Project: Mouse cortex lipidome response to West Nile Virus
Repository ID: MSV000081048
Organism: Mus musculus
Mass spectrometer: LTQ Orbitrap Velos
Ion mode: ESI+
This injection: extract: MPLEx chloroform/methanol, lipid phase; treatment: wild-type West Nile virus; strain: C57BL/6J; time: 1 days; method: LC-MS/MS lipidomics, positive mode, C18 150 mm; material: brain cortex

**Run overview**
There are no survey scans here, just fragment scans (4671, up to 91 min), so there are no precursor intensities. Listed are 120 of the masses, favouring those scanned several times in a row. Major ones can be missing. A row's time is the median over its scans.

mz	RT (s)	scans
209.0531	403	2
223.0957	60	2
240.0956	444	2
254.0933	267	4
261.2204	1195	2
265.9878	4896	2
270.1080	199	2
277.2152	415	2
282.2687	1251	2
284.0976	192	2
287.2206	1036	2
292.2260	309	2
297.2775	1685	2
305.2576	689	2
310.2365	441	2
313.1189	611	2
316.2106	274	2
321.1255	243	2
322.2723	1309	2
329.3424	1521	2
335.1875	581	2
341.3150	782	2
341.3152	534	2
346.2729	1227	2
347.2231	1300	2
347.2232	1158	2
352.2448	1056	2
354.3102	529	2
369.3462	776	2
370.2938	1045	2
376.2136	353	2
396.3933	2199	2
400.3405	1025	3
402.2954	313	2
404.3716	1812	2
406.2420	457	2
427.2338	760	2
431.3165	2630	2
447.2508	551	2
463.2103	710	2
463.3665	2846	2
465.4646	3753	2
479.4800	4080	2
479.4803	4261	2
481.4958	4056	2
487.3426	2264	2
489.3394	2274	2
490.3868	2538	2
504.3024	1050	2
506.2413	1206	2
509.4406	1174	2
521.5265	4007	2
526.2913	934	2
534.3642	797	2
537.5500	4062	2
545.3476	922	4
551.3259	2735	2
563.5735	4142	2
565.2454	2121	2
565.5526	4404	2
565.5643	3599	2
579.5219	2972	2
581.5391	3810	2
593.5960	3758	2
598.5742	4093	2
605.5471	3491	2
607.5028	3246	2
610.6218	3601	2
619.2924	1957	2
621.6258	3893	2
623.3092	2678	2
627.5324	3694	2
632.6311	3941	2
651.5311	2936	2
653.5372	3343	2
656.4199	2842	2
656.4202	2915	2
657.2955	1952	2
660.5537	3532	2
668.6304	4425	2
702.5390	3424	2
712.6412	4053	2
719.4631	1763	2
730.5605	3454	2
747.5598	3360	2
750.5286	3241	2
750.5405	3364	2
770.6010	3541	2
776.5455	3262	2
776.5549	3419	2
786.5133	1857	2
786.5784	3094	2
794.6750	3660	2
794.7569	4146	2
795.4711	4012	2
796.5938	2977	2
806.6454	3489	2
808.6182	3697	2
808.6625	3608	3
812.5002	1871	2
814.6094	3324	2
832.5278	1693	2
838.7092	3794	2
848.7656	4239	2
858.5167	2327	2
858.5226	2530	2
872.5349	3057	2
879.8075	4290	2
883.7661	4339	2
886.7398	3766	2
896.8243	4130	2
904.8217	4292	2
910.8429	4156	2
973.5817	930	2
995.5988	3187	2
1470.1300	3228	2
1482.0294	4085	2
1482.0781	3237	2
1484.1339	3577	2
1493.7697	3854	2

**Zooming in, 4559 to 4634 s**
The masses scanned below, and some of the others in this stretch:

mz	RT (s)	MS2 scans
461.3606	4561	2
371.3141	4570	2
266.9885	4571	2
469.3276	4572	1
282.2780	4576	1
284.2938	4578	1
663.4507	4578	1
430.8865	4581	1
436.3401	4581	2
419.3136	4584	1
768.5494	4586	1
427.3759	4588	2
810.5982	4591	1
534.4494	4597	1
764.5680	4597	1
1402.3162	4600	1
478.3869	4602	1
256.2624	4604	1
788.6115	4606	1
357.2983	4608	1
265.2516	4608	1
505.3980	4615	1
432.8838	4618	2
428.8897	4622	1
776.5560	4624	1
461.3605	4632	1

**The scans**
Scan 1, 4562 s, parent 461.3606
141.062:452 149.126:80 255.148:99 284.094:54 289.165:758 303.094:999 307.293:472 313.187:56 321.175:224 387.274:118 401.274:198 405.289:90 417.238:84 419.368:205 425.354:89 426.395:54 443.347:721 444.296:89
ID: Tentative composition C29H49O4+. A better scan would help confirm this. Much of the strong signal is not assigned to this ion.

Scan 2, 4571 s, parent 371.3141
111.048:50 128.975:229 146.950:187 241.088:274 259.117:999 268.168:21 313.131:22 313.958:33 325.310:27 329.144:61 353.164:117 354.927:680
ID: Ion formula C22H43O4+; adduct and structure open. A better scan would help confirm this. Much of the strong signal is not assigned to this ion.

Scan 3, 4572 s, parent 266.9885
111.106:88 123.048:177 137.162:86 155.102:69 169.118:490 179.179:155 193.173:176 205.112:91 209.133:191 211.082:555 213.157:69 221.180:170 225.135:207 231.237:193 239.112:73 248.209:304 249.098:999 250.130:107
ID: Likely inorganic or metal-containing ion. A better scan would help confirm this. (p = 0.78)

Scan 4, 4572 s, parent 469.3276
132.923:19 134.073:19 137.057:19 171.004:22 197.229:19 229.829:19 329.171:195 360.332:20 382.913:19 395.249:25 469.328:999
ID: Tentative composition C28H46NaO4+. (p = 0.68).
Possible structures for C28H46O4 [M+Na]+ (probability):
bis(2-propylheptyl) benzene-1,2-dicarboxylate, CCCCCC(CCC)COC(=O)c1ccccc1C(=O)OCC(CCC)CCCCC: 17%
bis(3,7-dimethyloctyl) benzene-1,2-dicarboxylate, CC(C)CCCC(C)CCOC(=O)c1ccccc1C(=O)OCCC(C)CCCC(C)C: 4%
bis(3,7-dimethyloctan-3-yl) benzene-1,2-dicarboxylate, CCC(C)(CCCC(C)C)OC(=O)c1ccccc1C(=O)OC(C)(CC)CCCC(C)C: 3%
none of these: 76%
Peak formulas, by exact mass:
469.328: C28H46NaO4+ (precursor)
329.171: C18H26NaO4+ loss of C10H20
137.057: C6H10NaO2+

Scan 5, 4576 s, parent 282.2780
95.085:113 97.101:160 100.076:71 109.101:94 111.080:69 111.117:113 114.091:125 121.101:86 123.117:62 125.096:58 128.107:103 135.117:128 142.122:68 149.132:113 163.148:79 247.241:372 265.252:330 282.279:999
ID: Tentatively the lipid FA 18:1 amide (C18H35NO, [M+H]+). (p = 0.50).
Peak formulas, by exact mass:
282.279: C18H36NO+ (precursor)
265.252: C18H33O+ loss of NH3
247.241: C18H31+ loss of H2O + NH3
149.132: C11H17+
142.122: C8H16NO+ loss of C10H20
135.117: C10H15+
128.107: C7H14NO+ loss of C11H22
125.096: C8H13O+ loss of C10H23N
123.117: C9H15+ loss of C9H21NO
121.101: C9H13+
114.091: C6H12NO+ loss of C12H24
111.117: C8H15+ loss of C10H21NO
111.080: C7H11O+ loss of C11H25N
109.101: C8H13+ loss of C10H23NO
100.076: C5H10NO+ loss of C13H26
97.101: C7H13+ loss of C11H23NO
95.085: C7H11+ loss of C11H25NO

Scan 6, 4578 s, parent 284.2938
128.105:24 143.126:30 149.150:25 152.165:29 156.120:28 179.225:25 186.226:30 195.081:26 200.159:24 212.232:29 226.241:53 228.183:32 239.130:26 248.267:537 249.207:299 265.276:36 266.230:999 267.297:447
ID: Tentative composition C18H38NO+. Much of the strong signal is not assigned to this ion.

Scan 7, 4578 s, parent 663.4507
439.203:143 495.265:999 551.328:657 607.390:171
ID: [M+H]+ of C42H63O4P, probably Tris(2,4-di-tert-butylphenyl)phosphate, CC(C)(C)c1ccc(OP(=O)(Oc2ccc(C(C)(C)C)cc2C(C)(C)C)Oc2ccc(C(C)(C)C)cc2C(C)(C)C)c(C(C)(C)C)c1. (p = 0.80). Likely class: Organic phosphoric acids and derivatives.
Possible structures for C42H63O4P [M+H]+ (probability):
Tris(2,4-di-tert-butylphenyl)phosphate, CC(C)(C)c1ccc(OP(=O)(Oc2ccc(C(C)(C)C)cc2C(C)(C)C)Oc2ccc(C(C)(C)C)cc2C(C)(C)C)c(C(C)(C)C)c1: 80%
tris(3,5-ditert-butylphenyl) phosphate, CC(C)(C)c1cc(OP(=O)(Oc2cc(C(C)(C)C)cc(C(C)(C)C)c2)Oc2cc(C(C)(C)C)cc(C(C)(C)C)c2)cc(C(C)(C)C)c1: 4%
none of these: 16%
Peak formulas, by exact mass:
607.390: C38H56O4P+ loss of C4H8
551.328: C34H48O4P+ loss of C8H16
495.265: C30H40O4P+ loss of C12H24
439.203: C26H32O4P+

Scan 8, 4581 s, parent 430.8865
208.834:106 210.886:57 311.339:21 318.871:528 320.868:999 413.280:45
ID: Likely inorganic or metal-containing ion. A better scan would help confirm this. (p = 0.78)

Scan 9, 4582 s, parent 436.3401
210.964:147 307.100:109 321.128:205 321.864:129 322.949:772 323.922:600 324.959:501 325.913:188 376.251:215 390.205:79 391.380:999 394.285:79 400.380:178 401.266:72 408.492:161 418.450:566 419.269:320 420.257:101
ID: Tentative composition C26H46NO4+. Much of the strong signal is not assigned to this ion.

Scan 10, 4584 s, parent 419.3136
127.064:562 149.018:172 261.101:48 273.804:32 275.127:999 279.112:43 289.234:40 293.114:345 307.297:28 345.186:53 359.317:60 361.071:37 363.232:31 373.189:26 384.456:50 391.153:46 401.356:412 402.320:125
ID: Tentative composition C26H43O4+. A better scan would help confirm this. Much of the strong signal is not assigned to this ion.

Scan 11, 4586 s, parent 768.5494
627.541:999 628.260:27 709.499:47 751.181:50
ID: Tentative composition C43H79NO8P+.

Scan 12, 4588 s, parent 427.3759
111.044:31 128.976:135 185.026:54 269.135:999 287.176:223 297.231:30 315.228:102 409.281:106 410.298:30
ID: Ion formula C26H51O4+; adduct and structure open. A better scan would help confirm this. Much of the strong signal is not assigned to this ion.

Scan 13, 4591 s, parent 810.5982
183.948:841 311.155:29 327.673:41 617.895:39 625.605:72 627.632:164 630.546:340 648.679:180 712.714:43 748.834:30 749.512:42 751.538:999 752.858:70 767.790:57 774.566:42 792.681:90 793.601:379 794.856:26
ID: Tentative composition C46H85NO8P+. Much of the strong signal is not assigned to this ion.

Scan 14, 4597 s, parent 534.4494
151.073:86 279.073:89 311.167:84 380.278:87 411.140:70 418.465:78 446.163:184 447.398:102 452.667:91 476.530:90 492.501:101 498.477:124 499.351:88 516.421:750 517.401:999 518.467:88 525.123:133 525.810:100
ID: Tentative composition C33H60NO4+.

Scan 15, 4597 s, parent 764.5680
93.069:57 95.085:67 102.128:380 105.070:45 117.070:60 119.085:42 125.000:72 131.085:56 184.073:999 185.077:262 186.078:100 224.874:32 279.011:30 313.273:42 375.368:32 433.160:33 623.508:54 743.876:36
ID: Low-mass fragments fit 131.085 C10H11+, 117.070 C9H9+, 102.128 C6H16N+, 95.085 C7H11+, 93.069 C7H9+. Formula: undetermined. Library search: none.

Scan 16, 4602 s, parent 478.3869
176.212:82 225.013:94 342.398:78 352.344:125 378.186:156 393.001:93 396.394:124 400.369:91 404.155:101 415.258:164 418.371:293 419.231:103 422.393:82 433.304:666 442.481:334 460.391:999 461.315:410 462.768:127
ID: Tentative composition C29H52NO4+. Much of the strong signal is not assigned to this ion.

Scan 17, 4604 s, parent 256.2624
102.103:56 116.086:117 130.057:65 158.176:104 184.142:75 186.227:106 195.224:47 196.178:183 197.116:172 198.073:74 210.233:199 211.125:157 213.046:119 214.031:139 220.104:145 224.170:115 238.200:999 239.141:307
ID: Tentative composition C16H34NO+. Much of the strong signal is not assigned to this ion.

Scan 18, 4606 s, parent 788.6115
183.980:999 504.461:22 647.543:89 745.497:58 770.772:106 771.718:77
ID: Tentative composition C44H87NO8P+. A better scan would help confirm this. (p = 0.70)

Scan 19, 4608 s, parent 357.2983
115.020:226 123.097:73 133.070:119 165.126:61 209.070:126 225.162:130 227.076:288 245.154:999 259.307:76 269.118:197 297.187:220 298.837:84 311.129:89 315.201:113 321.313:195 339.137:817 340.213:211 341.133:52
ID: Tentative composition C21H41O4+. A better scan would help confirm this. Much of the strong signal is not assigned to this ion.

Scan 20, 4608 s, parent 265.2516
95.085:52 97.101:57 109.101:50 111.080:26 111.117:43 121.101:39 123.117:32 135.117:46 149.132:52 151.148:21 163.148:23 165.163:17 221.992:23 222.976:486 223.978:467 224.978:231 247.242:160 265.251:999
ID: Ion formula C18H33O+; adduct and structure open.

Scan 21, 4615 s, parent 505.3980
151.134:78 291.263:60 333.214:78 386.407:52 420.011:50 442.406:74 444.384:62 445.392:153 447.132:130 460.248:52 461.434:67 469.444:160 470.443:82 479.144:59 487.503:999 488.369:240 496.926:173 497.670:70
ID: Tentative composition C30H53N2O4+. A better scan would help confirm this. Much of the strong signal is not assigned to this ion.

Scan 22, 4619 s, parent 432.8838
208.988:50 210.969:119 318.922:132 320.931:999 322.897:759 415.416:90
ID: Likely inorganic or metal-containing ion. A better scan would help confirm this. (p = 0.78)

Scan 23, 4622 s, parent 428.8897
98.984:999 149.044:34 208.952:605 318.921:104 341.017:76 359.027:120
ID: [M+H]+ of C9H15Cl6O4P; probably Tris(1,3-dichloro-2-propyl) phosphate, O=P(OC(CCl)CCl)(OC(CCl)CCl)OC(CCl)CCl or a near isomer. (p = 0.77). Likely class: Organic phosphoric acids and derivatives.
Possible structures for C9H15Cl6O4P [M+H]+ (probability):
Tris(1,3-dichloro-2-propyl) phosphate, O=P(OC(CCl)CCl)(OC(CCl)CCl)OC(CCl)CCl: 49%
none of these: 51%
Peak formulas, by exact mass:
208.952: C3H8Cl2O4P+

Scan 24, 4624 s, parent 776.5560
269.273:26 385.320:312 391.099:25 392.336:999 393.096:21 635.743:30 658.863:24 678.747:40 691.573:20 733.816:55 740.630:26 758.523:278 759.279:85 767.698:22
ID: Tentative composition C45H79NO7P+. A better scan would help confirm this.

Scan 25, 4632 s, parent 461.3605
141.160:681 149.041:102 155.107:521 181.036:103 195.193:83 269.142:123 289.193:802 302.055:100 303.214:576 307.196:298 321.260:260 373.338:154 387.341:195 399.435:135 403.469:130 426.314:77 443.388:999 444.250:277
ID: Tentative composition C29H49O4+. Much of the strong signal is not assigned to this ion.

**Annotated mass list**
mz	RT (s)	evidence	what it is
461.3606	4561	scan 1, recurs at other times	tentatively C29H49O4+ (the spectrum may be mixed) (perhaps background, or a peak's tail)
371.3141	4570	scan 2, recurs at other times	probably C22H43O4+ (the spectrum may be mixed) (perhaps background, or a peak's tail)
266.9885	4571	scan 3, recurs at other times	probably an inorganic or metal-containing ion (perhaps background, or a peak's tail)
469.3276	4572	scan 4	tentatively C28H46NaO4+
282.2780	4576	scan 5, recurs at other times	tentatively FA 18:1 amide, C18H35NO [M+H]+, usually a lab contaminant (perhaps background, or a peak's tail)
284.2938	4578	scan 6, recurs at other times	tentatively C18H38NO+ (the spectrum may be mixed) (perhaps background, or a peak's tail)
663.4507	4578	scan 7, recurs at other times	likely Tris(2,4-di-tert-butylphenyl)phosphate, C42H63O4P [M+H]+, usually a lab contaminant (perhaps background, or a peak's tail)
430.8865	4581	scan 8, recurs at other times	probably an inorganic or metal-containing ion (perhaps background, or a peak's tail)
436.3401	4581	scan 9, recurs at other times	tentatively C26H46NO4+ (the spectrum may be mixed) (perhaps background, or a peak's tail)
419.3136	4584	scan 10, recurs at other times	tentatively C26H43O4+ (the spectrum may be mixed) (perhaps background, or a peak's tail)
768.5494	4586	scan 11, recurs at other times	tentatively C43H79NO8P+ (perhaps background, or a peak's tail)
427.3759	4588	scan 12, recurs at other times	probably C26H51O4+ (the spectrum may be mixed) (perhaps background, or a peak's tail)
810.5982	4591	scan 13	tentatively C46H85NO8P+ (the spectrum may be mixed)
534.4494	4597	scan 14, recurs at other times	tentatively C33H60NO4+ (perhaps background, or a peak's tail)
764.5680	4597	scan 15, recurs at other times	unknown (perhaps background, or a peak's tail)
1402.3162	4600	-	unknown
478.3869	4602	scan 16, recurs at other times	tentatively C29H52NO4+ (the spectrum may be mixed) (perhaps background, or a peak's tail)
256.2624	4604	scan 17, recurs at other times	tentatively C16H34NO+ (the spectrum may be mixed) (perhaps background, or a peak's tail)
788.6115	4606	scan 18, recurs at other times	tentatively C44H87NO8P+ (perhaps background, or a peak's tail)
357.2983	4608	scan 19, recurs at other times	tentatively C21H41O4+ (the spectrum may be mixed) (perhaps background, or a peak's tail)
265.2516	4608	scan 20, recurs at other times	probably C18H33O+ (perhaps background, or a peak's tail)
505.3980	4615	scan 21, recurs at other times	tentatively C30H53N2O4+ (the spectrum may be mixed) (perhaps background, or a peak's tail)
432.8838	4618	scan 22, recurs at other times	probably an inorganic or metal-containing ion (perhaps background, or a peak's tail)
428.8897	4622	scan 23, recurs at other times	likely Tris(1,3-dichloro-2-propyl) phosphate or an isomer, C9H15Cl6O4P [M+H]+, usually a lab contaminant (perhaps background, or a peak's tail)
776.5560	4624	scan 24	tentatively C45H79NO7P+
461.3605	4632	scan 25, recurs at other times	tentatively C29H49O4+ (the spectrum may be mixed) (perhaps background, or a peak's tail)